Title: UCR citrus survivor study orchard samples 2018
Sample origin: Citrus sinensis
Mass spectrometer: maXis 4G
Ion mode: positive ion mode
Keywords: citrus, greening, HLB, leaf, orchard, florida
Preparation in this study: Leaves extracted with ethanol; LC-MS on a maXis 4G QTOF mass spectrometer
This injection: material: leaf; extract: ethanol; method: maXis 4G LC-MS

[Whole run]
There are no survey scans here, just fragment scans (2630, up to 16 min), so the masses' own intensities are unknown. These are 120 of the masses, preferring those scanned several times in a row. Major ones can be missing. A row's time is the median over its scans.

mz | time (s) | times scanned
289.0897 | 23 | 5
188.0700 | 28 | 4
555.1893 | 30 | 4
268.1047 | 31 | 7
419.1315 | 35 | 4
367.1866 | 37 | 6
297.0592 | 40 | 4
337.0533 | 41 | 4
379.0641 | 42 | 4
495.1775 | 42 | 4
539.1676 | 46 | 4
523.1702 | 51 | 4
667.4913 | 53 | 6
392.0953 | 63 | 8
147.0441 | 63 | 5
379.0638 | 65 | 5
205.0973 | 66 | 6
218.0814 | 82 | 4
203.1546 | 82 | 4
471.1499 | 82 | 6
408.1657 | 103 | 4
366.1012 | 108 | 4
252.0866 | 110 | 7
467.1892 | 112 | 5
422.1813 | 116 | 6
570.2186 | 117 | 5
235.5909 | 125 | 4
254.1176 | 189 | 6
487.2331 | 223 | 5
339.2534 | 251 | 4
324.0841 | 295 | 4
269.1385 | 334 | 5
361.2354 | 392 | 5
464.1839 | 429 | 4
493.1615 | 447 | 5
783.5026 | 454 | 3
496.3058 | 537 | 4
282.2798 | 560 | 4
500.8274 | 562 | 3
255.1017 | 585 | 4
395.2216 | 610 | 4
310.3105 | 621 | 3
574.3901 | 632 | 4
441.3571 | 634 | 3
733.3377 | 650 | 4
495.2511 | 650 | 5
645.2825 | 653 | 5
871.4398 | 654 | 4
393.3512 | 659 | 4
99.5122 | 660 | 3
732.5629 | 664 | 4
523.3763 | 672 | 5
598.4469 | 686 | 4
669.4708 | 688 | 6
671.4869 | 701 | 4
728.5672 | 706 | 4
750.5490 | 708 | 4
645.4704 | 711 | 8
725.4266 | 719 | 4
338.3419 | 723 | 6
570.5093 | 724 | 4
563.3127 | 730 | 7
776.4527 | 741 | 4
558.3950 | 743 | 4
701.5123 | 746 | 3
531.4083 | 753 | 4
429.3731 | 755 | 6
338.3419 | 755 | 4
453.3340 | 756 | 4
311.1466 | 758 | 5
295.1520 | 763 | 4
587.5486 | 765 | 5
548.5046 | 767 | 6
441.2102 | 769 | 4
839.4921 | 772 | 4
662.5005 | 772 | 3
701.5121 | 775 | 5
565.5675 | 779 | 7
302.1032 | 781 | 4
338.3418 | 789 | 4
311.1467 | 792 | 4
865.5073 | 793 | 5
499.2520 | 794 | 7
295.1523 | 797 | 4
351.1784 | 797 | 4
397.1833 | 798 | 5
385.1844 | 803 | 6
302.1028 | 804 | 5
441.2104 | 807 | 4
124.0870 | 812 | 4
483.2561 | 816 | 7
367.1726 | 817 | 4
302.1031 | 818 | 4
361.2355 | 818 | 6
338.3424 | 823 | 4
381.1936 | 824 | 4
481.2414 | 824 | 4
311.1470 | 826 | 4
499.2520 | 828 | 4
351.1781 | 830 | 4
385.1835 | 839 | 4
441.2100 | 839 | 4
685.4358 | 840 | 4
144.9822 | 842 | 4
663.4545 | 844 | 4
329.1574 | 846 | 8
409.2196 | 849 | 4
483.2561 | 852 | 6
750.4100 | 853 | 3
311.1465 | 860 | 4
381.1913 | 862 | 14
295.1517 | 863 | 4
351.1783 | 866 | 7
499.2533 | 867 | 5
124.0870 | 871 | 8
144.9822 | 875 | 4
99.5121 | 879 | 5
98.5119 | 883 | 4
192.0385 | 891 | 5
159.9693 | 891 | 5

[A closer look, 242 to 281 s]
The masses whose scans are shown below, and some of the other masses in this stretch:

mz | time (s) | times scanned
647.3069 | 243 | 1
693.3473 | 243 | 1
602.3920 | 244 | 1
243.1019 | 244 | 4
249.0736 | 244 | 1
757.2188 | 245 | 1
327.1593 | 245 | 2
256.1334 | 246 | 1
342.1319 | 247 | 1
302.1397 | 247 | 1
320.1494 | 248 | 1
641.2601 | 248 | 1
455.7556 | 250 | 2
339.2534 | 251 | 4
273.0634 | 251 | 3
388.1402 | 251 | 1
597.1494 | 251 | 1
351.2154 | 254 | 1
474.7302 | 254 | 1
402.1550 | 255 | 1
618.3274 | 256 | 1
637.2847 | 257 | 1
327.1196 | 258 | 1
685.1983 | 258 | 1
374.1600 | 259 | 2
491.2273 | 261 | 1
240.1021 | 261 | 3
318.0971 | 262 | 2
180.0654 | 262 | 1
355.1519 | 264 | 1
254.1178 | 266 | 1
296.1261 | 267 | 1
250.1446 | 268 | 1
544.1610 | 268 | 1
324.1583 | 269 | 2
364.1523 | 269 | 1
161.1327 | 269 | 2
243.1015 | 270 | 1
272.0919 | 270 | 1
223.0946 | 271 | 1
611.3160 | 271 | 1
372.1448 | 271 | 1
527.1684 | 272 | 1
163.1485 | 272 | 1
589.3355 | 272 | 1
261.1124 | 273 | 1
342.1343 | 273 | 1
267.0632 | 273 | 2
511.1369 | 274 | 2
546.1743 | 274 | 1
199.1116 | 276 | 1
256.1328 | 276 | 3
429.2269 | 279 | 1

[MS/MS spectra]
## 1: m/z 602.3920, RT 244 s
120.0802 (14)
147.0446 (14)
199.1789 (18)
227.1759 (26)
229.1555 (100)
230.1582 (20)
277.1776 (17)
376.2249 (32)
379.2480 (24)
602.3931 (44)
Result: Tentative composition C32H52N5O6+. Confidence 0.83.
Ranked candidates for C32H51N5O6 [M+H]+:
CCC(C)C(N)C(=O)NC(CC(C)C)C(=O)NC(Cc1ccccc1)C(=O)N1CCCC1C(=O)NC(CC(C)C)C(=O)O 15%
CC(C)CC(N)C(=O)NC(CC(C)C)C(=O)N1CCCC1C(=O)NC(Cc1ccccc1)C(=O)NC(CC(C)C)C(=O)O 8%
CCC(C)C(N)C(=O)NC(C(=O)N1CCCC1C(=O)NC(C(=O)NC(Cc1ccccc1)C(=O)O)C(C)CC)C(C)CC 4%
CCC(C)C(N)C(=O)NC(C(=O)NC(Cc1ccccc1)C(=O)NC(C(=O)N1CCCC1C(=O)O)C(C)CC)C(C)CC (in silico) 3%
other 70%
Peak formulas, by exact mass:
120.0802 C8H10N+
147.0446 C9H7O2+
227.1759 C12H23N2O2+
229.1555 C11H21N2O3+
277.1776 C15H23N3O2+•
376.2249 C22H32O5+•
602.3931 C32H52N5O6+ precursor

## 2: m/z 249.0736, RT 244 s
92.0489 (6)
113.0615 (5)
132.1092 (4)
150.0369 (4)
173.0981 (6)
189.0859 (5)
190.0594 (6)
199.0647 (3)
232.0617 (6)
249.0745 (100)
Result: Tentative composition C11H14NaO5+. This scan alone may not settle the call.

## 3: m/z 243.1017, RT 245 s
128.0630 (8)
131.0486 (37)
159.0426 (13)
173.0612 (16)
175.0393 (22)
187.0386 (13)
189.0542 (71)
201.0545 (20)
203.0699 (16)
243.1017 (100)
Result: Composition C15H15O3+; not identified further. This scan alone may not settle the call. Confidence 0.98.
Ranked candidates:
Meranzin, COc1ccc2ccc(=O)oc2c1CC(O)C(C)(C)O as [M+H-2H2O]+ 8%
Auraptenol, C=C(C)C(O)Cc1c(OC)ccc2ccc(=O)oc12 as [M+H-H2O]+ 3%
other 89%
Peak formulas, by exact mass:
131.0486 C9H7O+
175.0393 C10H7O3+ (loss of C5H8)
187.0386 C11H7O3+ (loss of C4H8)
189.0542 C11H9O3+ (loss of C4H6)
201.0545 C12H9O3+ (loss of C3H6)
203.0699 C12H11O3+ (loss of C3H4)
243.1017 C15H15O3+ precursor

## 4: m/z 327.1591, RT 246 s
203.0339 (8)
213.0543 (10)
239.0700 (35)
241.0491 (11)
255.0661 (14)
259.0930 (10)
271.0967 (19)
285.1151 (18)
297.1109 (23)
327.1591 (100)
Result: Composition C20H23O4+; not identified further. This scan alone may not settle the call.

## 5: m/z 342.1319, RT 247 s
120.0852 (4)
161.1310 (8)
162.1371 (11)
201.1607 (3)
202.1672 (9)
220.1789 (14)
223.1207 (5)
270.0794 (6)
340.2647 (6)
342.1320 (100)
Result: Composition C17H21NNaO5+; not identified further. Another ion of the same compound would help confirm this.

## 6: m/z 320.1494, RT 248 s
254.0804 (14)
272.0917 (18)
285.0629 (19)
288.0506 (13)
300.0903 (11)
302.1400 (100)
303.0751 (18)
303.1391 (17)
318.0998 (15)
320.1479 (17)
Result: Likely formula C17H21NO5 ([M+H]+, ion C17H22NO5+).

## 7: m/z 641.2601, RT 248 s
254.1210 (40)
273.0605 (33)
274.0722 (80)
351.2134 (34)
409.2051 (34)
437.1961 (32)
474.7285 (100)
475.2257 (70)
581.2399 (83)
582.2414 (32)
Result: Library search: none. Formula: undetermined. Precursor loses C2H4O2 to 581.2399.

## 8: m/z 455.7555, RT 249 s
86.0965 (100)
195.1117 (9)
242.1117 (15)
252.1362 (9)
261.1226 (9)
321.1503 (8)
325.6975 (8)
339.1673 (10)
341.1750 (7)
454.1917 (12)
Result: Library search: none. Formula: undetermined. Small ions: 86.0965 C5H12N+.

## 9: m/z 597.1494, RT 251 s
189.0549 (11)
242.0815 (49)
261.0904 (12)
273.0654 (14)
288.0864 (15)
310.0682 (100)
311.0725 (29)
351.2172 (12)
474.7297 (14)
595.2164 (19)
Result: Tentative composition C30H26N2NaO10+. This scan alone may not settle the call. Confidence 0.88.
Peak formulas, by exact mass:
189.0549 C11H9O3+
242.0815 C14H12NO3+
261.0904 C18H13O2+
273.0654 C17H9N2O2+
288.0864 C15H14NO5+
310.0682 C15H13NNaO5+

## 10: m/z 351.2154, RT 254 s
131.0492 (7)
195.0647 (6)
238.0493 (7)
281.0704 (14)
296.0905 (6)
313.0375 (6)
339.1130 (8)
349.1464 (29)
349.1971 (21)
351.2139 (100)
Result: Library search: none. Formula: undetermined.

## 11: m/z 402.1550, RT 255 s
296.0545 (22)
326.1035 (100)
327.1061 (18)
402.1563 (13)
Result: Likely formula C21H23NO7 ([M+H]+, ion C21H24NO7+). Confidence 0.96. Likely class: Quinolines and derivatives.
Peak formulas, by exact mass:
326.1035 C18H16NO5+ (loss of C3H8O2)
402.1563 C21H24NO7+ precursor

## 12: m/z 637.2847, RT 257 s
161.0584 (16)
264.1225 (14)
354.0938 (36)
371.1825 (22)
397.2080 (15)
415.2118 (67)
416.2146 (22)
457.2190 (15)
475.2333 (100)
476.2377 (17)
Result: Likely formula C32H44O13 ([M+H]+, ion C32H45O13+). This scan alone may not settle the call. Confidence 0.88.
Peak formulas, by exact mass:
354.0938 C16H18O9+•
397.2080 C17H33O10+
415.2118 C24H31O6+
475.2333 C26H35O8+

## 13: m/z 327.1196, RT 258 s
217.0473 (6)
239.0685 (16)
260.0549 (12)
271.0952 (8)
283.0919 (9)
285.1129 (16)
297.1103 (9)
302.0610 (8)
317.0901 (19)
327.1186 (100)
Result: Tentative composition C17H20NaO5+. This scan alone may not settle the call.

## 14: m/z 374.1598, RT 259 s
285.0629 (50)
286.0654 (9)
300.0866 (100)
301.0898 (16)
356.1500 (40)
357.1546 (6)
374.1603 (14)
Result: Likely formula C20H23NO6 ([M+H]+, ion C20H24NO6+). Confidence 1.00.
Peak formulas, by exact mass:
285.0629 C15H11NO5+•
300.0866 C16H14NO5+ (loss of C4H10O)
356.1500 C20H22NO5+ (loss of H2O)
374.1603 C20H24NO6+ precursor

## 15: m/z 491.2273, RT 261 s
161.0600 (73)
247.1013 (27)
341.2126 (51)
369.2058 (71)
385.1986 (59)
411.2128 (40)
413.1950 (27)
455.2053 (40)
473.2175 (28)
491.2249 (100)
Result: Tentative composition C26H35O9+. This scan alone may not settle the call.

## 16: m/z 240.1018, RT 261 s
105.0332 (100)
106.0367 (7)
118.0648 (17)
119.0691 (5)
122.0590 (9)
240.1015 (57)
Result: Tentative composition C15H14NO2+. This scan alone may not settle the call. Confidence 0.69.
Peak formulas, by exact mass:
105.0332 C7H5O+
118.0648 C8H8N+
122.0590 C7H8NO+
240.1015 C15H14NO2+ precursor

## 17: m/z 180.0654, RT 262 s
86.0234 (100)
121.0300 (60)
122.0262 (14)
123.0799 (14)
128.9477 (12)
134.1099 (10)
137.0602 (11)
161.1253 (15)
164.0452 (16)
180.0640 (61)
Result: Likely formula C9H9NO3 ([M+H]+, ion C9H10NO3+).

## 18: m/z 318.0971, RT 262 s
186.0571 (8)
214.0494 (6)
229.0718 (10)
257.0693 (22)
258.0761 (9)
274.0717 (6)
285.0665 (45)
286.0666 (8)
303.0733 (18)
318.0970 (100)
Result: Composition C16H16NO6+; not identified further. This scan alone may not settle the call.

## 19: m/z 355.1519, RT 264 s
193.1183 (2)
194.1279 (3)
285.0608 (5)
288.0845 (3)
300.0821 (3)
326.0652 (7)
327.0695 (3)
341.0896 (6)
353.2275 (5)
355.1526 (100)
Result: Tentative composition C19H24NaO5+. This scan alone may not settle the call.

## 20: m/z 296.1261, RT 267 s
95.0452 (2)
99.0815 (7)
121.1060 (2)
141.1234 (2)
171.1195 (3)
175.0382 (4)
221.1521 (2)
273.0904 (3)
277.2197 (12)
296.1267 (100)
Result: Composition C16H19NNaO3+; not identified further. Another ion of the same compound would help confirm this.

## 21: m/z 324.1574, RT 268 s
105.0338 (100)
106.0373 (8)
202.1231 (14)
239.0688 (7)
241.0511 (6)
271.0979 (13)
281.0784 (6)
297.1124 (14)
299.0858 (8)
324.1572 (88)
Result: Likely formula C18H23NO3 ([M+Na]+, ion C18H23NNaO3+). Confidence 0.87. Likely class: Indoles and derivatives. Another ion of the same compound would help confirm this.
Peak formulas, by exact mass:
105.0338 C7H5O+
202.1231 C13H16NO+
239.0688 C13H12NaO3+ (loss of C5H11N)
324.1572 C18H23NNaO3+ precursor

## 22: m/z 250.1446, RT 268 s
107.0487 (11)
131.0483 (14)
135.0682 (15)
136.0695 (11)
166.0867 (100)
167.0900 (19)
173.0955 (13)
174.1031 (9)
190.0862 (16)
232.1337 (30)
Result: Composition C14H20NO3+; not identified further. Confidence 1.00. Likely class: Phenol ethers.
Peak formulas, by exact mass:
107.0487 C7H7O+
131.0483 C9H7O+
135.0682 C8H9NO+•
166.0867 C9H12NO2+ (loss of C5H8O)
173.0955 C12H13O+ (loss of C2H7NO2)
190.0862 C11H12NO2+ (loss of C3H8O)
232.1337 C14H18NO2+ (loss of H2O)

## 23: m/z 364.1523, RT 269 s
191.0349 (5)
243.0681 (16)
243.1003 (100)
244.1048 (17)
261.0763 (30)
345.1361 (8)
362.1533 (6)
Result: Tentative composition C20H23NNaO4+. This scan alone may not settle the call. Confidence 0.85.
Peak formulas, by exact mass:
243.1003 C15H15O3+
261.0763 C15H12NNaO2+•

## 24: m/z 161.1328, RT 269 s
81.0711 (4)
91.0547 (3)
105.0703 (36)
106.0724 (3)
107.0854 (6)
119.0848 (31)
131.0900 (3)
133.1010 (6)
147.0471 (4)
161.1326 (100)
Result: Composition C12H17+; not identified further. Confidence 1.00.
Ranked candidates for C12H18O [M+H-H2O]+:
1-ethenyl-2-methyl-5-prop-1-en-2-ylcyclohex-2-en-1-ol, C=CC1(O)CC(C(=C)C)CC=C1C 3%
CC1(C)C2CC=C(C3(O)CC3)C1C2 3%
3-(6,6-dimethyl-2-bicyclo[3.1.1]hept-2-enyl)prop-2-en-1-ol, CC1(C)C2CC=C(C=CCO)C1C2 3%
4,7-dimethyl-2,3,4,4a,5,6-hexahydronaphthalen-2-ol, CC1=CC2=CC(O)CC(C)C2CC1 3%
other 88%
Peak formulas, by exact mass:
91.0547 C7H7+ (loss of C5H10)
105.0703 C8H9+ (loss of C4H8)
107.0854 C8H11+ (loss of C4H6)
119.0848 C9H11+ (loss of C3H6)
133.1010 C10H13+ (loss of C2H4)
161.1326 C12H17+ precursor

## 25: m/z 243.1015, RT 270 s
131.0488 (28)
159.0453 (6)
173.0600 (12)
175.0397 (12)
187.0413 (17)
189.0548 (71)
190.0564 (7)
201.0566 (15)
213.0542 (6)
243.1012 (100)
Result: Composition C15H15O3+; not identified further. Confidence 1.00. Likely class: Coumarins and derivatives.
Peak formulas, by exact mass:
131.0488 C9H7O+
173.0600 C11H9O2+ (loss of C4H6O)
175.0397 C10H7O3+ (loss of C5H8)
189.0548 C11H9O3+ (loss of C4H6)
213.0542 C13H9O3+ (loss of C2H6)
243.1012 C15H15O3+ precursor

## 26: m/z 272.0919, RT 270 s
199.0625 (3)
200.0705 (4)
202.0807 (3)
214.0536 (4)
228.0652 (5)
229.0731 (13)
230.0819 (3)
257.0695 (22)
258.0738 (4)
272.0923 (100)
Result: Composition C15H14NO4+; not identified further. This scan alone may not settle the call.

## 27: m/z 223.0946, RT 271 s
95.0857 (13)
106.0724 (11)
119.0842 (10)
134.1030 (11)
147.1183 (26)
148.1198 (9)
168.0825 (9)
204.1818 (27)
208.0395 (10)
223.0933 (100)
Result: Tentative composition C10H16NaO4+. Another ion of the same compound would help confirm this.

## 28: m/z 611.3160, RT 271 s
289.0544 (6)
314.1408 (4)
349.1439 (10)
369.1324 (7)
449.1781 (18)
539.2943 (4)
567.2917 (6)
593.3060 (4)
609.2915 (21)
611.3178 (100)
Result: Likely formula C29H44N6O7 ([M+Na]+, ion C29H44N6NaO7+). Confidence 0.85. Likely class: Carboxylic acids and derivatives. Another ion of the same compound would help confirm this.
Peak formulas, by exact mass:
289.0544 C10H10N4NaO5+
314.1408 C19H16N5+
539.2943 C26H40N6NaO5+ (loss of C3H4O2)
593.3060 C29H42N6NaO6+ (loss of H2O)
611.3178 C29H44N6NaO7+ precursor

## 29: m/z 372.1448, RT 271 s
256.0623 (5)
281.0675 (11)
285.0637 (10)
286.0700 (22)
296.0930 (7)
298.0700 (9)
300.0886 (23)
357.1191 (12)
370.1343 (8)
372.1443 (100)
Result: Likely formula C20H21NO6 ([M+H]+, ion C20H22NO6+).

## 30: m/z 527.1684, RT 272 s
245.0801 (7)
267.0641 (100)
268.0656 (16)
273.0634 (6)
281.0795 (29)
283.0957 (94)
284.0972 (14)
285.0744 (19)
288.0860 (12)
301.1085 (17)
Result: Likely formula C29H28O8 ([M+Na]+, ion C29H28NaO8+). Confidence 0.75.
Peak formulas, by exact mass:
245.0801 C14H13O4+
267.0641 C16H11O4+
283.0957 C17H15O4+

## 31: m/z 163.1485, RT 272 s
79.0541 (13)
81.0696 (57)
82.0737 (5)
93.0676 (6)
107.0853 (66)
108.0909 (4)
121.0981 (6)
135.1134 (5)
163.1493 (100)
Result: Composition C12H19+; not identified further. This scan alone may not settle the call. Confidence 0.94.
Peak formulas, by exact mass:
79.0541 C6H7+ (loss of C6H12)
81.0696 C6H9+ (loss of C6H10)
107.0853 C8H11+ (loss of C4H8)
163.1493 C12H19+ precursor

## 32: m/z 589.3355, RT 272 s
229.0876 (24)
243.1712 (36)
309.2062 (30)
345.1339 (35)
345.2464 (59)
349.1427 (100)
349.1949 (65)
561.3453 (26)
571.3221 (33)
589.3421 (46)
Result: Appears at about the same time as scan 28, and the two masses fit one molecule, C29H44N6O7, as [M+Na]+ there and [M+H]+ here. That would make the ion C29H45N6O7+.
Peak formulas, by exact mass:
229.0876 C17H11N+•
243.1712 C12H23N2O3+
345.1339 C19H21O6+
345.2464 C25H31N+•
571.3221 C29H43N6O6+ (loss of H2O)

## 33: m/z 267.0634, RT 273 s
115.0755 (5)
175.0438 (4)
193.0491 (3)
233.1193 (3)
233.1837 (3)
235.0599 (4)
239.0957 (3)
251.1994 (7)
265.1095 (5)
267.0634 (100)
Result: Composition C14H12NaO4+; not identified further. Another ion of the same compound would help confirm this.

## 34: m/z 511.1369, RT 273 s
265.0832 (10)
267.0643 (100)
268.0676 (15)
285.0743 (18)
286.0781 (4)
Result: Tentative composition C28H24NaO8+. Confidence 0.67.
Peak formulas, by exact mass:
265.0832 C15H14NaO3+
267.0643 C16H11O4+

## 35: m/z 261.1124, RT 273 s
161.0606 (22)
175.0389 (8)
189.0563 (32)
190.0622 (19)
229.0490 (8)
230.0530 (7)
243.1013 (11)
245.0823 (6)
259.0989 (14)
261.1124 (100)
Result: Composition C15H17O4+; not identified further. This scan alone may not settle the call.

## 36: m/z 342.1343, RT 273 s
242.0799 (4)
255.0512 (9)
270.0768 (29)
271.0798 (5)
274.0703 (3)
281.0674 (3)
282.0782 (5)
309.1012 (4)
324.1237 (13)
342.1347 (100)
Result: Likely formula C19H19NO5 ([M+H]+, ion C19H20NO5+). Confidence 0.70.
Ranked candidates for C19H19NO5 [M+H]+:
C=C(C)C(O)Cc1c(O)cc2c(c1O)c(=O)c1cccc(O)c1n2C 14%
Cn1c2ccccc2c(=O)c2c(O)c3c(c(O)c21)OC(C)(C)CC3O 6%
other 80%
Peak formulas, by exact mass:
242.0799 C14H12NO3+
270.0768 C15H12NO4+ (loss of C4H8O)
274.0703 C14H12NO5+ (loss of C5H8)
281.0674 C16H11NO4+•
324.1237 C19H18NO4+ (loss of H2O)
342.1347 C19H20NO5+ precursor

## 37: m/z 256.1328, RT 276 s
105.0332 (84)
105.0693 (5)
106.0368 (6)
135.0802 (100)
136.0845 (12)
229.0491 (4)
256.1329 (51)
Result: Composition C16H18NO2+; not identified further. Confidence 1.00. Likely class: Benzene and substituted derivatives.
Peak formulas, by exact mass:
105.0332 C7H5O+
105.0693 C8H9+
135.0802 C9H11O+
256.1329 C16H18NO2+ precursor

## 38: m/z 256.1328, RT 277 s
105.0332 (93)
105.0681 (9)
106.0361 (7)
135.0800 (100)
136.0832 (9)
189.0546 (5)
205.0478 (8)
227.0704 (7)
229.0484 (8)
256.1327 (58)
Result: Tentative composition C16H18NO2+. This scan alone may not settle the call. Confidence 0.73.
Peak formulas, by exact mass:
105.0332 C7H5O+
135.0800 C9H11O+
256.1327 C16H18NO2+ precursor

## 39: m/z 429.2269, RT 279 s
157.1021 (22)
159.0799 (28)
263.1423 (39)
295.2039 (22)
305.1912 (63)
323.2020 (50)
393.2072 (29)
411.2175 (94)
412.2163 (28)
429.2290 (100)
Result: Likely formula C25H32O6 ([M+H]+, ion C25H33O6+). Confidence 0.79.
Peak formulas, by exact mass:
159.0799 C11H11O+
263.1423 C19H19O+
305.1912 C22H25O+
323.2020 C22H27O2+
393.2072 C25H29O4+ (loss of 2 H2O)
411.2175 C25H31O5+ (loss of H2O)
429.2290 C25H33O6+ precursor

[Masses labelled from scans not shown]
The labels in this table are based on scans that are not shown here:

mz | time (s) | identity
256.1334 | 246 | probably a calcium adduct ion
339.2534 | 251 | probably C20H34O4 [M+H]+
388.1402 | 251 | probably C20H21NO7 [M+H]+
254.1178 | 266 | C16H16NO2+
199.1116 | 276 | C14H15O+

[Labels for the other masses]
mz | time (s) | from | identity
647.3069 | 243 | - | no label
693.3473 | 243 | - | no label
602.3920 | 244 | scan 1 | tentatively C32H52N5O6+
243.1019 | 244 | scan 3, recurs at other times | probably C15H15O3+ (perhaps background, or a peak's tail)
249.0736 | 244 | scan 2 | tentatively C11H14NaO5+
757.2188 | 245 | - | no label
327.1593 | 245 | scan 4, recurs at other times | probably C20H23O4+ (perhaps background, or a peak's tail)
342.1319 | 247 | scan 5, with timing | probably [M+Na]+ of the molecule that gives 320.1494 (C17H21NO5)
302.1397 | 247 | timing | probably [M+H-H2O]+ of the molecule that gives 320.1494 (C17H21NO5)
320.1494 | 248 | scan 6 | probably C17H21NO5 [M+H]+
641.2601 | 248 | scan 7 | no label
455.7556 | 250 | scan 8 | no label
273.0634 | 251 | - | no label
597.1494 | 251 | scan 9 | tentatively C30H26N2NaO10+
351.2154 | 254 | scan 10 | no label
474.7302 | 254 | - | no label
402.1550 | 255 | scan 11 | probably C21H23NO7 [M+H]+
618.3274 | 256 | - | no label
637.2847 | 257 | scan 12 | probably C32H44O13 [M+H]+
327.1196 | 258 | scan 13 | tentatively C17H20NaO5+
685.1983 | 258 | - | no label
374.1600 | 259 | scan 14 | probably C20H23NO6 [M+H]+
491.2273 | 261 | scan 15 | tentatively C26H35O9+
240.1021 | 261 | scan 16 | tentatively C15H14NO2+
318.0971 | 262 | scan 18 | probably C16H16NO6+
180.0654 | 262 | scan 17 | probably C9H9NO3 [M+H]+
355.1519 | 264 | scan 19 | tentatively C19H24NaO5+
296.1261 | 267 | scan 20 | probably C16H19NNaO3+
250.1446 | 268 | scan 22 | C14H20NO3+
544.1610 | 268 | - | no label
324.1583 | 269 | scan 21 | probably C18H23NO3 [M+Na]+
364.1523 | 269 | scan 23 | tentatively C20H23NNaO4+
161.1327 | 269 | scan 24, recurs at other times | C12H17+ (perhaps background, or a peak's tail)
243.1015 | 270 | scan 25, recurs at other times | C15H15O3+ (perhaps background, or a peak's tail)
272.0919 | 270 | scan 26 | probably C15H14NO4+
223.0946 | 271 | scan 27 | tentatively C10H16NaO4+
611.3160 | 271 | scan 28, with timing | probably [M+Na]+ of the molecule that gives 589.3355 (C29H44N6O7)
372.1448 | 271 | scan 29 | probably C20H21NO6 [M+H]+
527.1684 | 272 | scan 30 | probably C29H28O8 [M+Na]+
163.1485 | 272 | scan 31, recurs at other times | probably C12H19+ (perhaps background, or a peak's tail)
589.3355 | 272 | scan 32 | probably C29H44N6O7 [M+H]+
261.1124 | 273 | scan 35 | probably C15H17O4+
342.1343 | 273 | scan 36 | probably C19H19NO5 [M+H]+
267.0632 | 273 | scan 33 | probably C14H12NaO4+
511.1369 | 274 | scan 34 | tentatively C28H24NaO8+
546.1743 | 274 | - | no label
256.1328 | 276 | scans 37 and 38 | C16H18NO2+
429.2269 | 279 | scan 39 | probably C25H32O6 [M+H]+

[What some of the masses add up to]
- At 248 s, 3 masses probably come from one molecule, C17H21NO5: 320.1494 [M+H]+, 342.1319 [M+Na]+ and 302.1397 [M+H-H2O]+.
- At 272 s, 2 masses probably come from one molecule, C29H44N6O7: 589.3355 [M+H]+ and 611.3160 [M+Na]+.